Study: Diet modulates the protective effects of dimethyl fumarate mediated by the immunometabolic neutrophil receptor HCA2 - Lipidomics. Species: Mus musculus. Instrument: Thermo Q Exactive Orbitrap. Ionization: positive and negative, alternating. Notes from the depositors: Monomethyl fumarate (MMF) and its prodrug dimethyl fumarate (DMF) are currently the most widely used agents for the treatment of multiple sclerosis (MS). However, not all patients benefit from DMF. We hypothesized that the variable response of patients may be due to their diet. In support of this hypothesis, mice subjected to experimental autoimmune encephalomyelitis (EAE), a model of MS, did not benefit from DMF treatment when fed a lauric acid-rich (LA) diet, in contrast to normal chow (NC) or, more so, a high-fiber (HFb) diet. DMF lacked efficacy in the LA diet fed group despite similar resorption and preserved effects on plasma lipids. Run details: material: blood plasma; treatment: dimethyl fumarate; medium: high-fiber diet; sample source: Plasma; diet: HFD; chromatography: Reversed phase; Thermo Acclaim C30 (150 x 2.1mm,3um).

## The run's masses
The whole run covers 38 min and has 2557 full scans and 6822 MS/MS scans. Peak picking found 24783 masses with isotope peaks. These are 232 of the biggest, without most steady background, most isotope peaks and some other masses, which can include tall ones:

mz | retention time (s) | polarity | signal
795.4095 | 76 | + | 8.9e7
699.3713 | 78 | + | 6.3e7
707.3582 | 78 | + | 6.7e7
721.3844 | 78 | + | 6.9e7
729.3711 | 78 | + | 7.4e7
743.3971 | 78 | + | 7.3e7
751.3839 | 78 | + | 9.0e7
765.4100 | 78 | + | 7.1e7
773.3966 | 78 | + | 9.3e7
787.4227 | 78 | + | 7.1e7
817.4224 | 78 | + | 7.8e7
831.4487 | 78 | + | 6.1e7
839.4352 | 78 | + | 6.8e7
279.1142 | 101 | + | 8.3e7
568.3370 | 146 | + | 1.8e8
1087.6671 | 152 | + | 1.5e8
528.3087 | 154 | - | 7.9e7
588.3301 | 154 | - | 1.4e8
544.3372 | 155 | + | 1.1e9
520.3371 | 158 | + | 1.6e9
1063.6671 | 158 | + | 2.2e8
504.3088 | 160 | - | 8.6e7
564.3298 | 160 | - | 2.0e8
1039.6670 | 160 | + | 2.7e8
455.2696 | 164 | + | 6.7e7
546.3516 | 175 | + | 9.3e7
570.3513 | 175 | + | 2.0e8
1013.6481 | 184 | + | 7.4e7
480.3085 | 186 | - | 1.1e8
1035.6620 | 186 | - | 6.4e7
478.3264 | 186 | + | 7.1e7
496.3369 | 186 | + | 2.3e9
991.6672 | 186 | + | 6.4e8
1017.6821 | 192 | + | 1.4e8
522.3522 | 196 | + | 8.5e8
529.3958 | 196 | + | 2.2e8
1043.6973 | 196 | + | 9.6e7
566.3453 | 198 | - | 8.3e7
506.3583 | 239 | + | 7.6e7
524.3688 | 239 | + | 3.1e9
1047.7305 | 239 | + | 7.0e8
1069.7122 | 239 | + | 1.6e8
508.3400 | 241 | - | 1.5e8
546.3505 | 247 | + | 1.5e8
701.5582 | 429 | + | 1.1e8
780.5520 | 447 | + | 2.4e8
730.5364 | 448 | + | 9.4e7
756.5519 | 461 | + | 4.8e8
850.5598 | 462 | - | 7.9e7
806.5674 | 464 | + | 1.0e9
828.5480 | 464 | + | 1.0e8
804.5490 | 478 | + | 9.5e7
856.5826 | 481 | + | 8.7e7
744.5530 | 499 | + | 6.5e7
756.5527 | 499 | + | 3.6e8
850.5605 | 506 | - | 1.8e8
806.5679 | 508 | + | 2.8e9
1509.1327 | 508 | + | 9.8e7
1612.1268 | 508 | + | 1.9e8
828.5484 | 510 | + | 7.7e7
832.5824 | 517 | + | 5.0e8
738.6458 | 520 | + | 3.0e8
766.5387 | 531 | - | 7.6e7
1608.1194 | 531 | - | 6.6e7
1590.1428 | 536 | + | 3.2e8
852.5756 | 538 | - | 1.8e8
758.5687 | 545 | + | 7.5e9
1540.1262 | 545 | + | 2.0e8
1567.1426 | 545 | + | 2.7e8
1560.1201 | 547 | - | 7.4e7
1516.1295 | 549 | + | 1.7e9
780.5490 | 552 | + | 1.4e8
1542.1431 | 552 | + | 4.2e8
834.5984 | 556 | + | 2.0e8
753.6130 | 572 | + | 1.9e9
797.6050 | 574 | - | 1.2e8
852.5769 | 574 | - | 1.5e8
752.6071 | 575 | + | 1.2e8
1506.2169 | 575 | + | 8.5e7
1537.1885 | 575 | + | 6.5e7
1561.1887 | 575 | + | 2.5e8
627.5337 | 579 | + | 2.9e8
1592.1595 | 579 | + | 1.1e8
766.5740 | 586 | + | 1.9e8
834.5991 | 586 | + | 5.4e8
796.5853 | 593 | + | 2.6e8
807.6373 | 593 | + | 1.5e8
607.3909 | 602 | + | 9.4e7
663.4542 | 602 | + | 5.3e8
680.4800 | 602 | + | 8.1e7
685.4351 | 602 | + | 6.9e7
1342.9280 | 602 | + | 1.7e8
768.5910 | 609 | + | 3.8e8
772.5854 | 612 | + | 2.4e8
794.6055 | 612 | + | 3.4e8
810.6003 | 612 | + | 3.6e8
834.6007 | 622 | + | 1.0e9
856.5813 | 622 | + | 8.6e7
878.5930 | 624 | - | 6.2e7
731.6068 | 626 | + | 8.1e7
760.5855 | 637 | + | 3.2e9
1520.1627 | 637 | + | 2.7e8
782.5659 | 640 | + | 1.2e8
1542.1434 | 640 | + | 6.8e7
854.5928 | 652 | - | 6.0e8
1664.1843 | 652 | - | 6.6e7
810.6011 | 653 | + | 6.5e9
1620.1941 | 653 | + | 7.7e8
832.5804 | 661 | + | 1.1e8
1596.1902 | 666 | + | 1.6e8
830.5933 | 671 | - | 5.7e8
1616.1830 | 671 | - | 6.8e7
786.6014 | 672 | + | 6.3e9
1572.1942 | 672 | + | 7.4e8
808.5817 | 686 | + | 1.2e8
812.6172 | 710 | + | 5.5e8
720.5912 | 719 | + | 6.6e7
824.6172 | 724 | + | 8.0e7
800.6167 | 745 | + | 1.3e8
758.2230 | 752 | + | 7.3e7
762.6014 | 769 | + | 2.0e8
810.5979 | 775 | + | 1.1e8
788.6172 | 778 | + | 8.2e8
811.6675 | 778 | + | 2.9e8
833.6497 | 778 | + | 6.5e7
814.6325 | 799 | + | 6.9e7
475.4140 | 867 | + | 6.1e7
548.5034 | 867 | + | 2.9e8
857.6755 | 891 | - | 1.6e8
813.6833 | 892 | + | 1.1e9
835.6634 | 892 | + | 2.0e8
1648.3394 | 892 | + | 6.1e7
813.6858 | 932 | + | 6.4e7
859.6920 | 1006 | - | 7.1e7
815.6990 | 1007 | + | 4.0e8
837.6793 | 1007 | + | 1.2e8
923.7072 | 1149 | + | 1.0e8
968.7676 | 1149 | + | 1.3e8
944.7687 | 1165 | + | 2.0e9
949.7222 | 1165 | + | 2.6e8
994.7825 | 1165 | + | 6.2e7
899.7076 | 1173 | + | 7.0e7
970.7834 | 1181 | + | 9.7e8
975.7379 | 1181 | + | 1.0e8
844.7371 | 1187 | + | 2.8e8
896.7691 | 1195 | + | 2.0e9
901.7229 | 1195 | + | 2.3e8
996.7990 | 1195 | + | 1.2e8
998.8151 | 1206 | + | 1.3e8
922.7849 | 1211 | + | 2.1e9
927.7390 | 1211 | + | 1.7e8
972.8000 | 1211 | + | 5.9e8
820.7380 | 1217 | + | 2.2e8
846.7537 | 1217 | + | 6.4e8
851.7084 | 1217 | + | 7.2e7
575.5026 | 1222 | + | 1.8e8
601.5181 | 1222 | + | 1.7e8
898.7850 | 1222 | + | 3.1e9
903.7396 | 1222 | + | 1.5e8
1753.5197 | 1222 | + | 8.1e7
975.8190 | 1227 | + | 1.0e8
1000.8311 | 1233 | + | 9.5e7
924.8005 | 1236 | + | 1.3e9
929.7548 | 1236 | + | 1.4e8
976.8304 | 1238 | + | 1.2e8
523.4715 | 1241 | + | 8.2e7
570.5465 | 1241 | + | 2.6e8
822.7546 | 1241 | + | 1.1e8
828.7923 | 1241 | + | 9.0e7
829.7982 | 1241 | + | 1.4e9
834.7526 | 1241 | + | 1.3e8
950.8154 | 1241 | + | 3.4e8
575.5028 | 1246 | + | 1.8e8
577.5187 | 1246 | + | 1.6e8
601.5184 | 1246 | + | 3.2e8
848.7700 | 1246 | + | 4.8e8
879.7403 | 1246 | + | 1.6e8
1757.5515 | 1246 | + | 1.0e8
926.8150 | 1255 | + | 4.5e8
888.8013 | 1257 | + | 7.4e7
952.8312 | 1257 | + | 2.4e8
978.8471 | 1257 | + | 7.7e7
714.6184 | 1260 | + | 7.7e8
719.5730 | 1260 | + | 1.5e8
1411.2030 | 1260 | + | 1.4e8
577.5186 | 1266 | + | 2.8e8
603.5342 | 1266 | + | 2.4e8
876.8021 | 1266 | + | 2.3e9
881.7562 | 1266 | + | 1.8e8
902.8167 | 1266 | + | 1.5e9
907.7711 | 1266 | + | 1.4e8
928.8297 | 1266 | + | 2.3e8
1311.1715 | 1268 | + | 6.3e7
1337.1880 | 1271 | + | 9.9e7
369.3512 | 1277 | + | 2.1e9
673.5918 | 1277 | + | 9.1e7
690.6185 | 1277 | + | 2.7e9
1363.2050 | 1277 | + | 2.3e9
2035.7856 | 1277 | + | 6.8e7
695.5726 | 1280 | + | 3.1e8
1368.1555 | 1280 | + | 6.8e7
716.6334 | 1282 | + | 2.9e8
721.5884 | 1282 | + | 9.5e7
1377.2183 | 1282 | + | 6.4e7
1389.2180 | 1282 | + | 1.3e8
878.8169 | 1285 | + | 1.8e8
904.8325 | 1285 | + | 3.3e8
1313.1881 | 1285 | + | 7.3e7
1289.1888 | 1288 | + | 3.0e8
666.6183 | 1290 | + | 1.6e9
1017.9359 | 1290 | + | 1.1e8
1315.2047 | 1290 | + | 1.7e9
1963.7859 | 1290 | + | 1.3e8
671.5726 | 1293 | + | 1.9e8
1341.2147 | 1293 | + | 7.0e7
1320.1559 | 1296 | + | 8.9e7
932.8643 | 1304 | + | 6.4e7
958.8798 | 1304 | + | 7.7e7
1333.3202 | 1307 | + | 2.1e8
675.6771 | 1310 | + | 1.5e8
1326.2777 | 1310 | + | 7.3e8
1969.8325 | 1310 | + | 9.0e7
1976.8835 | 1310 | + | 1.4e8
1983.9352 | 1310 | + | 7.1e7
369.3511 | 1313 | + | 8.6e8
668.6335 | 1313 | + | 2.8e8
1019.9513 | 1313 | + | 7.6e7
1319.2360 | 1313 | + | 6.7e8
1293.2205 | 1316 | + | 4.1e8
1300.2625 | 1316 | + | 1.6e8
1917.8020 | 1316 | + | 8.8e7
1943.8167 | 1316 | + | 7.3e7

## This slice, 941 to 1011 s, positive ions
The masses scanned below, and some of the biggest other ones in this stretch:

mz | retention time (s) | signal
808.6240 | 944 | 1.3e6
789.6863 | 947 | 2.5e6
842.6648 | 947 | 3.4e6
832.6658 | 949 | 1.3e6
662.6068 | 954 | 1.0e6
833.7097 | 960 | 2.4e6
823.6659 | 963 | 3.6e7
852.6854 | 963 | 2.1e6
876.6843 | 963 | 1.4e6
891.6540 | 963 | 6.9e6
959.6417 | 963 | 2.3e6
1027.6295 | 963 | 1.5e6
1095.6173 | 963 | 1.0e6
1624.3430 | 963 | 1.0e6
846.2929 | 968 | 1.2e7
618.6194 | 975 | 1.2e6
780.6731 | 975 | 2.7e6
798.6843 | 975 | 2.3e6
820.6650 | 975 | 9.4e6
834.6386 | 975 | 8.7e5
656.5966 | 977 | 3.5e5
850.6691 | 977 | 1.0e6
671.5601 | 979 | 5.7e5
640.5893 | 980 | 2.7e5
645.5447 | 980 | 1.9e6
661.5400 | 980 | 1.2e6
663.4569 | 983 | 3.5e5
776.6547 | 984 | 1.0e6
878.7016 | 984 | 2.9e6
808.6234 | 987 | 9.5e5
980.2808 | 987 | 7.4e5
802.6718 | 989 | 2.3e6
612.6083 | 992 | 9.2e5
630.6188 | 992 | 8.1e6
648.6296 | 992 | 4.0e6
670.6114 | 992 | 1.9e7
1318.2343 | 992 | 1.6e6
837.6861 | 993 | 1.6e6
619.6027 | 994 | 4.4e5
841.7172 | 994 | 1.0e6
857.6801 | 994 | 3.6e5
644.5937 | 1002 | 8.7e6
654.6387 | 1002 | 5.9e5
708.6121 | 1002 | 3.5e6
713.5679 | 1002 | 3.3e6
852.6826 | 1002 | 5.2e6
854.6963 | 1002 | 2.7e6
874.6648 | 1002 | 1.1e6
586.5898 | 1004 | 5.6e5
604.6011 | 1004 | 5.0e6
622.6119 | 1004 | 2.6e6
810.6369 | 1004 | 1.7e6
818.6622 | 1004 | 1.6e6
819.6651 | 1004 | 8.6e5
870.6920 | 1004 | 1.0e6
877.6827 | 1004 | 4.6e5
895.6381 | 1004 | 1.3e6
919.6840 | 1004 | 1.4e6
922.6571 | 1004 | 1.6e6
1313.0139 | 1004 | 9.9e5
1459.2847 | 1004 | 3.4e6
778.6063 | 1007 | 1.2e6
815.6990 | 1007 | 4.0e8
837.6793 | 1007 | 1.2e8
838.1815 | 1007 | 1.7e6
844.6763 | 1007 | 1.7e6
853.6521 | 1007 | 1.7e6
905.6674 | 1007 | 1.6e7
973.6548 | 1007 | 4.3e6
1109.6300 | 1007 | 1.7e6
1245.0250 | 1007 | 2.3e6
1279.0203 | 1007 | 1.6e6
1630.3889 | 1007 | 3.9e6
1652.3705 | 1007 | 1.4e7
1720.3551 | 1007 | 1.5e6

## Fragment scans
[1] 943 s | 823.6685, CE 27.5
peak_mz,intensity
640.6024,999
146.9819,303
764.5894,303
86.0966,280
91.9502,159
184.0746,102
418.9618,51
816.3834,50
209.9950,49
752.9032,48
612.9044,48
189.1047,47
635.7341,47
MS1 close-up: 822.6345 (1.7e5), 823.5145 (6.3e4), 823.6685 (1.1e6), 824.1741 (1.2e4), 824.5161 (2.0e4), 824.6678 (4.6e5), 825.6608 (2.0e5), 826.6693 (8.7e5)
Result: Ion C46H93N2NaO6P+, likely [M+Na]+ of C46H93N2O6P; structure open. Likely class: Sphingolipids. A better scan would help confirm this.
Annotated peaks: 86.0966 = C5H12N+ | 146.9819 = C2H5NaO4P+

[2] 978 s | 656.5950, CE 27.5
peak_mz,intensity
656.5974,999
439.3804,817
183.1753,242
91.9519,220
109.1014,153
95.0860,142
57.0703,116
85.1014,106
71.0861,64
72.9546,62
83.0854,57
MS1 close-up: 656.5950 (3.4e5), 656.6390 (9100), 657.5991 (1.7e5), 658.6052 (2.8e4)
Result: Fragments with one fitting formula: 109.1014 C8H13+, 95.0860 C7H11+, 85.1014 C6H13+, 83.0854 C6H11+, 71.0861 C5H11+, 57.0703 C4H9+. No formula scored well. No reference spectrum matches.

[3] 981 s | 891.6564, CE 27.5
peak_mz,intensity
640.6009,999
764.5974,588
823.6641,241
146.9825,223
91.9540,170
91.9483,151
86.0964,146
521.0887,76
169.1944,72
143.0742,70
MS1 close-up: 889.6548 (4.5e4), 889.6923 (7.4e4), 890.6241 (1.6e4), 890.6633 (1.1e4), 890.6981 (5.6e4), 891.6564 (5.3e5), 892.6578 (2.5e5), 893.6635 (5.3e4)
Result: Fragments with one fitting formula: 169.1944 C12H25+, 86.0964 C5H12N+. No formula scored well. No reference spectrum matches.

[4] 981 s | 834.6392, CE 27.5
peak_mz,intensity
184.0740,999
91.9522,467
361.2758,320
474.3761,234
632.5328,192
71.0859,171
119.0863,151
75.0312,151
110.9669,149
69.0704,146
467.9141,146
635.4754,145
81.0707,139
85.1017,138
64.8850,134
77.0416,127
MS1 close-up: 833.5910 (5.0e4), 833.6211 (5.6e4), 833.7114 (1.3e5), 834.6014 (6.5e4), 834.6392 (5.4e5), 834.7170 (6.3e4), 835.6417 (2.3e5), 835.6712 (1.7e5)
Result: The ion is C49H89NO7P+. Likely class: Glycerophospholipids. A better scan would help confirm this.
Annotated peaks: 69.0704 = C5H9+ | 71.0859 = C5H11+ | 81.0707 = C6H9+ | 85.1017 = C6H13+ | 119.0863 = C9H11+ | 184.0740 = C5H15NO4P+ | 361.2758 = C23H37O3+ | 632.5328 = C40H73O3P+•

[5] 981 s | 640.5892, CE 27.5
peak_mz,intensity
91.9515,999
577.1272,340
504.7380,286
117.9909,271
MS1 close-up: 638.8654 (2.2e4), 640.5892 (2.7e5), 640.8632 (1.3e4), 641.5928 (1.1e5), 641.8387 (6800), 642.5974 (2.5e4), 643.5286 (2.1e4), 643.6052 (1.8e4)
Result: Best ion formula, uncertain: C39H78NO5+. Some main peaks are unassigned, so the spectrum may be mixed.

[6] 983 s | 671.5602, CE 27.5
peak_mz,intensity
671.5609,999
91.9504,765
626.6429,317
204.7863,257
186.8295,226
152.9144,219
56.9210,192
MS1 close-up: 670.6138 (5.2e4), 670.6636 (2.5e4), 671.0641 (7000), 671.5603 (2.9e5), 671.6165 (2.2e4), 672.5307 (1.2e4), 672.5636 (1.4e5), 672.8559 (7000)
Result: Likely inorganic or metal-containing ion.

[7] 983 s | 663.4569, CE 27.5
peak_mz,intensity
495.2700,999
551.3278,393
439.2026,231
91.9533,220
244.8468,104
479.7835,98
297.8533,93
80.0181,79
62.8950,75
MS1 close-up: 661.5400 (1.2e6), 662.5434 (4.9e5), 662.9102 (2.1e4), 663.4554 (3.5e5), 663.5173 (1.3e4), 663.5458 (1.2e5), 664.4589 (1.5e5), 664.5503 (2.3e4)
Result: Likely Tris(2,4-di-tert-butylphenyl)phosphate, CC(C)(C)c1ccc(OP(=O)(Oc2ccc(C(C)(C)C)cc2C(C)(C)C)Oc2ccc(C(C)(C)C)cc2C(C)(C)C)c(C(C)(C)C)c1 or a close isomer (C42H63O4P, [M+H]+).
Annotated peaks: 439.2026 = C26H32O4P+ | 495.2700 = C30H40O4P+ | 551.3278 = C34H48O4P+
Candidates for C42H63O4P [M+H]+, with the chance of each: 0.38 Tris(2,4-di-tert-butylphenyl)phosphate, CC(C)(C)c1ccc(OP(=O)(Oc2ccc(C(C)(C)C)cc2C(C)(C)C)Oc2ccc(C(C)(C)C)cc2C(C)(C)C)c(C(C)(C)C)c1 | 0.04 tris(3,5-ditert-butylphenyl) phosphate, CC(C)(C)c1cc(OP(=O)(Oc2cc(C(C)(C)C)cc(C(C)(C)C)c2)Oc2cc(C(C)(C)C)cc(C(C)(C)C)c2)cc(C(C)(C)C)c1 | 0.58 other

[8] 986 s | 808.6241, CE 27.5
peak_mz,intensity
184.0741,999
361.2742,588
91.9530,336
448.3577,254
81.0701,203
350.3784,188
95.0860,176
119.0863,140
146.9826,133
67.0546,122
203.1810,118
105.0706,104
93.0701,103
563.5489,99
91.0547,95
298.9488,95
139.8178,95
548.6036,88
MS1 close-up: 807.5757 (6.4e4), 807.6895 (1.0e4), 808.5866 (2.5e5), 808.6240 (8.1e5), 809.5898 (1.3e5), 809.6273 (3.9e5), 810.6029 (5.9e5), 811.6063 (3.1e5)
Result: Best ion formula, uncertain: C47H87NO7P+.
Annotated peaks: 67.0546 = C5H7+ | 81.0701 = C6H9+ | 91.0547 = C7H7+ | 93.0701 = C7H9+ | 95.0860 = C7H11+ | 105.0706 = C8H9+ | 119.0863 = C9H11+ | 184.0741 = C5H15NO4P+ | 203.1810 = C15H23+ | 350.3784 = C24H48N+ | 361.2742 = C23H37O3+ | 448.3577 = C24H51NO4P+

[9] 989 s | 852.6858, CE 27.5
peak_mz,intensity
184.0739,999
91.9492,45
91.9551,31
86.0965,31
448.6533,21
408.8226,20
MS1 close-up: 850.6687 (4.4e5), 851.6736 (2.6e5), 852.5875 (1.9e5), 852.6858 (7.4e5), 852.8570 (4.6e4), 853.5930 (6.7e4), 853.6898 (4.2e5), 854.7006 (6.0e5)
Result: Lipid: PC O-42:4 (C50H94NO7P, [M+H]+).
Annotated peaks: 184.0739 = C5H15NO4P+

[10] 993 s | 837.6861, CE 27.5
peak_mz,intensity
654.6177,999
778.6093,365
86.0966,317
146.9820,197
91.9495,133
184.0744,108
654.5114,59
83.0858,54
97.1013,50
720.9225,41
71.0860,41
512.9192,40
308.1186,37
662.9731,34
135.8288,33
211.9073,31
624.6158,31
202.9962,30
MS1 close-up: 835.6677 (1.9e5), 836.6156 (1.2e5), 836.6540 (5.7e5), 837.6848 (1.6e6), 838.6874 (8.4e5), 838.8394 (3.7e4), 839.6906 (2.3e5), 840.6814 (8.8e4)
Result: Likely the lipid SM 42:1;O2 (C47H95N2O6P, [M+Na]+).
Annotated peaks: 71.0860 = C5H11+ | 83.0858 = C6H11+ | 86.0966 = C5H12N+ | 97.1013 = C7H13+ | 146.9820 = C2H5NaO4P+ | 778.6093 = C44H86NNaO6P+ loss of C3H9N

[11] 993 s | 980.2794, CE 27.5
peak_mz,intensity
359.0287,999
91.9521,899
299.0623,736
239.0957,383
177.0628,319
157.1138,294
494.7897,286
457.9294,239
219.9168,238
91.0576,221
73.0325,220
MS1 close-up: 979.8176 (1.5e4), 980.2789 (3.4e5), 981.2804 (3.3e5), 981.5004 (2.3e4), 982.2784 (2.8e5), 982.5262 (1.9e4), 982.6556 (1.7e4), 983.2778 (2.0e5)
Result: Likely siloxane background ion. A better scan would help confirm this.

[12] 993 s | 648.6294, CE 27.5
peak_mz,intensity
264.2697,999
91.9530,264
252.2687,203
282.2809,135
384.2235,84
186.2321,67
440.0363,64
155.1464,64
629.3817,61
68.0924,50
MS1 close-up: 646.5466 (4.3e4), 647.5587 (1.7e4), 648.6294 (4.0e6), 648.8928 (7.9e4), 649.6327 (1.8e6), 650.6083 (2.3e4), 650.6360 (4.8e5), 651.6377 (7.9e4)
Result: Lipid: Cer 18:1;O2/24:1 (C42H81NO3, [M+H]+).
Annotated peaks: 252.2687 = C17H34N+ | 264.2697 = C18H34N+ | 282.2809 = C18H36NO+

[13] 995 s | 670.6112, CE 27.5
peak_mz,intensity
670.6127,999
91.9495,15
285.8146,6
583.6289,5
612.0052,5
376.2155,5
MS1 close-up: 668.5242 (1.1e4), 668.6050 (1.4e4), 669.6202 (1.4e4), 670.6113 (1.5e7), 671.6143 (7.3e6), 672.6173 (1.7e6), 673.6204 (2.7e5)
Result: Appears at about the same time as scan 12, and together they fit one molecule, C42H81NO3, as [M+H]+ there and [M+Na]+ here. Going by this scan only: Likely inorganic or metal-containing ion.

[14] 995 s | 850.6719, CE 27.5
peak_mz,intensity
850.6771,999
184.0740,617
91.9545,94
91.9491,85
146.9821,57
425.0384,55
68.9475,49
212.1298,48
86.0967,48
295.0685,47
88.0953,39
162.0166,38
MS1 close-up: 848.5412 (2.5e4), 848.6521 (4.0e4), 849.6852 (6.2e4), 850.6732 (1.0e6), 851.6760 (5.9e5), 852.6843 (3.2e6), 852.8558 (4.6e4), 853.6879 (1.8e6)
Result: Ion C50H93NO7P+, likely [M+H]+ of C50H92NO7P; structure open.
Annotated peaks: 86.0967 = C5H12N+ | 162.0166 = CH9NO6P+ | 184.0740 = C5H15NO4P+ | 212.1298 = C11H18NO3+ | 850.6771 = precursor

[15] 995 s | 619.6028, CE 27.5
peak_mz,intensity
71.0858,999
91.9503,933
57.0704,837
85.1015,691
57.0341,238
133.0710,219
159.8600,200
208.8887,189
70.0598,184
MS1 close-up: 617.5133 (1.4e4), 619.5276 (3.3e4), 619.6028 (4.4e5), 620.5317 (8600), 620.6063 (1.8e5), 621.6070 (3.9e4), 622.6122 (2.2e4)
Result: Fragments with one fitting formula: 85.1015 C6H13+, 71.0858 C5H11+, 57.0704 C4H9+, 57.0341 C3H5O+. No formula scored well. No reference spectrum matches.

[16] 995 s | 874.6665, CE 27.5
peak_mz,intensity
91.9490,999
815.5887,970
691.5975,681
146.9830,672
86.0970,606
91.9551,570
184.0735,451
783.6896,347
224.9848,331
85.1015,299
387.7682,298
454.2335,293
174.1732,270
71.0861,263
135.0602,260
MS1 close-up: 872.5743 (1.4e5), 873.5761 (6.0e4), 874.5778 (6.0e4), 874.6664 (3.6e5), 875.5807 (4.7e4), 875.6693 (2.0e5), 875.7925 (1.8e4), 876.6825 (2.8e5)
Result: Appears at about the same time as scan 9, and together they fit one molecule, C50H94NO7P, as [M+H]+ there and [M+Na]+ here. That would make the ion C50H94NNaO7P+.

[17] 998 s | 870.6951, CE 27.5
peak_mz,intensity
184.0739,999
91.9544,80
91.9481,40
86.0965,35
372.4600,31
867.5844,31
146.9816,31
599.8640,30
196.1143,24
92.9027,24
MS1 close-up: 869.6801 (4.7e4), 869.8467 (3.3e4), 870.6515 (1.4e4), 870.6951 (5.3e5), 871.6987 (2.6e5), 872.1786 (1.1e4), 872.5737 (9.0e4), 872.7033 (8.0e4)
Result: Lipid PC 42:2 (C50H96NO8P, [M+H]+); chains and positions are not fixed. A better scan would help confirm this.
Annotated peaks: 184.0739 = C5H15NO4P+

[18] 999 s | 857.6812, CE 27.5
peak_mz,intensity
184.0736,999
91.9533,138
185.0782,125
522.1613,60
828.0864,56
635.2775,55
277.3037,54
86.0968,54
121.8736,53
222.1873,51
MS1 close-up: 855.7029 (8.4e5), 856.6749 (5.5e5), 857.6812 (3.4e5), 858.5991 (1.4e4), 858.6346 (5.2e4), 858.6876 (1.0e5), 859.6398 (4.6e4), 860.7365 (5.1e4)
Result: Best ion formula, uncertain: C49H95NO8P+.

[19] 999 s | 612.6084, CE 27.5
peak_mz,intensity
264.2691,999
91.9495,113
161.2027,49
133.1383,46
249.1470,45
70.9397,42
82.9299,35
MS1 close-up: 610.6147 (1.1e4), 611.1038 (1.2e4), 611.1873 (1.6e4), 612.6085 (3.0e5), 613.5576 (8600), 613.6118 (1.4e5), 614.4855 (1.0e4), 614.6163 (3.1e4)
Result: Best ion formula, uncertain: C42H78NO+. Another ion of the same compound would help confirm this.
Annotated peaks: 264.2691 = C18H34N+

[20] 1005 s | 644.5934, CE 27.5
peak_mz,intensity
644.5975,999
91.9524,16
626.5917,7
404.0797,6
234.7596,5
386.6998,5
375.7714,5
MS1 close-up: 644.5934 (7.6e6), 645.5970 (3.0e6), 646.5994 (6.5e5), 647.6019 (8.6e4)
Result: Likely inorganic or metal-containing ion.

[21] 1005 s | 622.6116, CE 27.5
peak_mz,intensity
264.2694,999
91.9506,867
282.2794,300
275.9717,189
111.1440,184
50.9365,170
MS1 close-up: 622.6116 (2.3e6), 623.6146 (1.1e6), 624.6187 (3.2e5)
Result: ceramide; Cer 18:1;O2/22:0; C40H79NO3; [M+H]+.
Annotated peaks: 264.2694 = C18H34N+ | 282.2794 = C18H36NO+

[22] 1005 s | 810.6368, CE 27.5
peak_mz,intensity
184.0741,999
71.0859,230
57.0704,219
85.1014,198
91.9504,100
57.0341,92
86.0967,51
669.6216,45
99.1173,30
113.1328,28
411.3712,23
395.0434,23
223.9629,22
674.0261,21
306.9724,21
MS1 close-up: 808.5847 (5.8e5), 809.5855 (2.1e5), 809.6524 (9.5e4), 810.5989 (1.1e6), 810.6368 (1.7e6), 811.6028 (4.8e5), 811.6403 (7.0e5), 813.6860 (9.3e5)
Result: Best ion formula, uncertain: C47H89NO7P+. Likely class: Glycerophospholipids.
Annotated peaks: 57.0341 = C3H5O+ | 57.0704 = C4H9+ | 71.0859 = C5H11+ | 85.1014 = C6H13+ | 86.0967 = C5H12N+ | 184.0741 = C5H15NO4P+ | 669.6216 = C45H81O3+

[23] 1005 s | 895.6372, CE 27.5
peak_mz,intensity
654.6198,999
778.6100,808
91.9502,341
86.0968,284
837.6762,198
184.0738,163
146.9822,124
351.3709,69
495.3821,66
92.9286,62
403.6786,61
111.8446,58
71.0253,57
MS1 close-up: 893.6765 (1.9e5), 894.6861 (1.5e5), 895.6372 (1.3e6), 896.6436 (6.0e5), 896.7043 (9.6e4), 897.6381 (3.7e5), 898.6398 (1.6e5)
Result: Fragments with one fitting formula: 86.0968 C5H12N+, 71.0253 C2H3N2O+. No formula scored well. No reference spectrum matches.

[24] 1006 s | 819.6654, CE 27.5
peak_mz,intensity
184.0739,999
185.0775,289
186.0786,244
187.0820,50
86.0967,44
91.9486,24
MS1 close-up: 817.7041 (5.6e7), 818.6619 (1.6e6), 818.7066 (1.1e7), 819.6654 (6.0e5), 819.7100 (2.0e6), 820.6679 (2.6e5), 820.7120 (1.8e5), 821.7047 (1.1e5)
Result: Lipid PC 38:0 (C46H92NO8P, [M+H]+); chains and positions are not fixed. What was isolated is the M+1 isotope of that ion. The spectrum may be mixed.

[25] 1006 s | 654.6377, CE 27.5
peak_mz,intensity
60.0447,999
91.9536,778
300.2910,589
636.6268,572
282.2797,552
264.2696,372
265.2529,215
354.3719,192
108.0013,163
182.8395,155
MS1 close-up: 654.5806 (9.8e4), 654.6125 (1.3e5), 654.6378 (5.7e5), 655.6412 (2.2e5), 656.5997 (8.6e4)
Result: Ion C41H84NO4+, likely [M+H]+ of C41H83NO4; structure open. Likely class: Sphingolipids.
Annotated peaks: 60.0447 = C2H6NO+ | 264.2696 = C18H34N+ | 265.2529 = C18H33O+ | 282.2797 = C18H36NO+ | 300.2910 = C18H38NO2+ | 354.3719 = C23H48NO+ | 636.6268 = C41H82NO3+ loss of H2O

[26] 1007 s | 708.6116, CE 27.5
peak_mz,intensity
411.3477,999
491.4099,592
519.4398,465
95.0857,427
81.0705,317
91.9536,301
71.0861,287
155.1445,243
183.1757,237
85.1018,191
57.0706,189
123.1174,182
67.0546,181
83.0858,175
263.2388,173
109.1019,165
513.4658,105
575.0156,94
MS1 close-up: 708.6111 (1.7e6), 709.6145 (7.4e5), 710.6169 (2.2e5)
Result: triacylglycerol; TG 40:2; C43H78O6; [M+NH4]+.
Annotated peaks: 57.0706 = C4H9+ | 67.0546 = C5H7+ | 71.0861 = C5H11+ | 81.0705 = C6H9+ | 83.0858 = C6H11+ | 85.1018 = C6H13+ | 95.0857 = C7H11+ | 109.1019 = C8H13+ | 123.1174 = C9H15+ | 155.1445 = C10H19O+ | 183.1757 = C12H23O+ | 263.2388 = C18H31O+ | 411.3477 = C25H47O4+ | 491.4099 = C31H55O4+ | 519.4398 = C33H59O4+

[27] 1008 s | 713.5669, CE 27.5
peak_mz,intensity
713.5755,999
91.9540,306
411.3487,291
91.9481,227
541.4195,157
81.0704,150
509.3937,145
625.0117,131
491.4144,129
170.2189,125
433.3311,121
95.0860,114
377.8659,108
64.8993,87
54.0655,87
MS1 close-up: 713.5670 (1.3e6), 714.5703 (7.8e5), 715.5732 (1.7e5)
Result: Comes out with scan 26, and together they fit one molecule, C43H78O6, as [M+NH4]+ there and [M+Na]+ here. That would make the ion C43H78NaO6+.

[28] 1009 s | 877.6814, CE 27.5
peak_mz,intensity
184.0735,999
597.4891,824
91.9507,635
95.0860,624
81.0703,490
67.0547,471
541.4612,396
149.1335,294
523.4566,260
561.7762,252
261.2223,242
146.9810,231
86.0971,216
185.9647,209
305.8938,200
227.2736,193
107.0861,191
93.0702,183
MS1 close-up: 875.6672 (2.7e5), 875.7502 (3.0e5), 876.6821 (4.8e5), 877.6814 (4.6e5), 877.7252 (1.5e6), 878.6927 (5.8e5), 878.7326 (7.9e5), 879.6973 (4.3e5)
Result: A weak lead: PC O-44:6, C52H94NO7P, [M+H]+. What was isolated is the M+1 isotope of that ion. The spectrum may be mixed.

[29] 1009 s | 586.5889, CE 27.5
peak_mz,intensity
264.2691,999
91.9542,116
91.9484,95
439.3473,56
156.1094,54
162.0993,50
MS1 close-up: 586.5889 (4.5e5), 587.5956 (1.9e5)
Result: Ion C40H76NO+, likely [M+H-2H2O]+ of C40H79NO3; structure open. A better scan would help confirm this.
Annotated peaks: 264.2691 = C18H34N+

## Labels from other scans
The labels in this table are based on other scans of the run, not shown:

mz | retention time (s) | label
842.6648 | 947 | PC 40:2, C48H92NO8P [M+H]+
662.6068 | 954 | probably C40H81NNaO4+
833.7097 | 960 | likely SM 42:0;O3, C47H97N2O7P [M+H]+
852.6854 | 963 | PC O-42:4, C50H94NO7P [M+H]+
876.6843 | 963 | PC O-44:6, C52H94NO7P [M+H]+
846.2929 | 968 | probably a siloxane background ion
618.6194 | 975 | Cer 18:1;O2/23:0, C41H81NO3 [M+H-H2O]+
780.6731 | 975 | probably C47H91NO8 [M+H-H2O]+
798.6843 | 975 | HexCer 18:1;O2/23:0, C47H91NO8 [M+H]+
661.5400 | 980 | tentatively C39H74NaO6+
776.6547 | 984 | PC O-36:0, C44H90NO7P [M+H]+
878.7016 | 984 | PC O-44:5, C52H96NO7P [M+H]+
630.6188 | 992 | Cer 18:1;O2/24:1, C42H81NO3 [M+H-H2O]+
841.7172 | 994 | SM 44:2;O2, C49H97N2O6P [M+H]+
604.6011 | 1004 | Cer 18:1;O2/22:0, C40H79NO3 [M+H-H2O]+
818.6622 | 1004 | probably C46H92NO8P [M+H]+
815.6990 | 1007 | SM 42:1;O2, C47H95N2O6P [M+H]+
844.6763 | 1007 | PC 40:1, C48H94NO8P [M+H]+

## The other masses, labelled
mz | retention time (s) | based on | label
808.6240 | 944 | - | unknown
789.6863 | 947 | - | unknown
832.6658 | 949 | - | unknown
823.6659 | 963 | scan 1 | probably C46H93N2O6P [M+Na]+
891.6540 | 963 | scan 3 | unknown
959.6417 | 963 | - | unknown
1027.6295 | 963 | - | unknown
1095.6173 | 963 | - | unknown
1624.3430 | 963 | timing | probably [2M+Na]+ of the molecule that gives 823.6659 (C46H93N2O6P)
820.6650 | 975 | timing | probably [M+Na]+ of the molecule that gives 798.6843 (HexCer 18:1;O2/23:0)
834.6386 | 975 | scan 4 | probably C49H89NO7P+
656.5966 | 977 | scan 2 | unknown
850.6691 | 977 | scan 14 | probably C50H92NO7P [M+H]+
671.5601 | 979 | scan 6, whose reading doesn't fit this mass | unknown
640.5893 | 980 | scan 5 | tentatively C39H78NO5+ (the spectrum may be mixed)
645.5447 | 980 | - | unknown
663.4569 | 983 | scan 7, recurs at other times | likely Tris(2,4-di-tert-butylphenyl)phosphate or an isomer, C42H63O4P [M+H]+, usually a lab contaminant (perhaps background, or a peak's tail)
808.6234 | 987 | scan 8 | tentatively C47H87NO7P+
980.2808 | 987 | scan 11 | probably a siloxane background ion
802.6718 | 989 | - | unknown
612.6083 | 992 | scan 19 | tentatively C42H78NO+
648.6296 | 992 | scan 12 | Cer 18:1;O2/24:1, C42H81NO3 [M+H]+
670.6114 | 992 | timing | probably [M+Na]+ of the molecule that gives 648.6296 (Cer 18:1;O2/24:1)
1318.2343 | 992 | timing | probably [2M+Na]+ of the molecule that gives 648.6296 (Cer 18:1;O2/24:1)
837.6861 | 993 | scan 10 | likely SM 42:1;O2, C47H95N2O6P [M+Na]+
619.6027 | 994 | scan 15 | unknown
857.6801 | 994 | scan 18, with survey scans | probably an isotope peak of 856.6744
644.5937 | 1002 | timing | probably [M+Na]+ of the molecule that gives 622.6119 (Cer 18:1;O2/22:0)
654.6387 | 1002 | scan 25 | probably C41H83NO4 [M+H]+
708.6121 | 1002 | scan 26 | TG 40:2, C43H78O6 [M+NH4]+
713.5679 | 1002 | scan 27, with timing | probably [M+Na]+ of the molecule that gives 708.6121 (TG 40:2)
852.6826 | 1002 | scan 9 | PC O-42:4, C50H94NO7P [M+H]+
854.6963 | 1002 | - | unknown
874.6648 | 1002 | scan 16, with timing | probably [M+Na]+ of the molecule that gives 852.6826 (PC O-42:4)
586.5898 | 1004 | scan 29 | probably C40H79NO3 [M+H-2H2O]+
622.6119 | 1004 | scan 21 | Cer 18:1;O2/22:0, C40H79NO3 [M+H]+
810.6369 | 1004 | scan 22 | tentatively C47H89NO7P+
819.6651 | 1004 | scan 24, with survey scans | probably an isotope peak of 818.6622
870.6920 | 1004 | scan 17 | likely PC 42:2, C50H96NO8P [M+H]+
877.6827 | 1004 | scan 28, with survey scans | probably an isotope peak of 876.6812
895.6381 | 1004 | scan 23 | unknown
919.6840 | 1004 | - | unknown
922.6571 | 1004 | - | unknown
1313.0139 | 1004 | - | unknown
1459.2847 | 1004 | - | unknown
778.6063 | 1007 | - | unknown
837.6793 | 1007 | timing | probably [M+Na]+ of the molecule that gives 815.6990 (SM 42:1;O2)
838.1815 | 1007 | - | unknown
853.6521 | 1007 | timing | probably [M+K]+ of the molecule that gives 815.6990 (SM 42:1;O2)
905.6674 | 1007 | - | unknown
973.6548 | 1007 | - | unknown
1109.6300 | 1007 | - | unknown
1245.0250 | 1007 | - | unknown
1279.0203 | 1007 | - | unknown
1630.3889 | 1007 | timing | probably [2M+H]+ of the molecule that gives 815.6990 (SM 42:1;O2)
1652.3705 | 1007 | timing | probably [2M+Na]+ of the molecule that gives 815.6990 (SM 42:1;O2)
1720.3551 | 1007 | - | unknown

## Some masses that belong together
- At 963 s, 2 masses probably come from one molecule, C46H93N2O6P: 823.6659 [M+Na]+ and 1624.3430 [2M+Na]+.
- At 975 s, 2 masses probably come from one molecule, HexCer 18:1;O2/23:0 (C47H91NO8): 798.6843 [M+H]+ and 820.6650 [M+Na]+.
- At 992 s, 3 masses probably come from one molecule, Cer 18:1;O2/24:1 (C42H81NO3): 648.6296 [M+H]+, 670.6114 [M+Na]+ and 1318.2343 [2M+Na]+.
- At 1002 s, 2 masses probably come from one molecule, PC O-42:4 (C50H94NO7P): 852.6826 [M+H]+ and 874.6648 [M+Na]+.
- At 1002 s, 2 masses probably come from one molecule, TG 40:2 (C43H78O6): 708.6121 [M+NH4]+ and 713.5679 [M+Na]+.
- At 1004 s, 2 masses probably come from one molecule, Cer 18:1;O2/22:0 (C40H79NO3): 622.6119 [M+H]+ and 644.5937 [M+Na]+.
- At 1007 s, 5 masses probably come from one molecule, SM 42:1;O2 (C47H95N2O6P): 815.6990 [M+H]+, 837.6793 [M+Na]+, 853.6521 [M+K]+, 1630.3889 [2M+H]+ and 1652.3705 [2M+Na]+.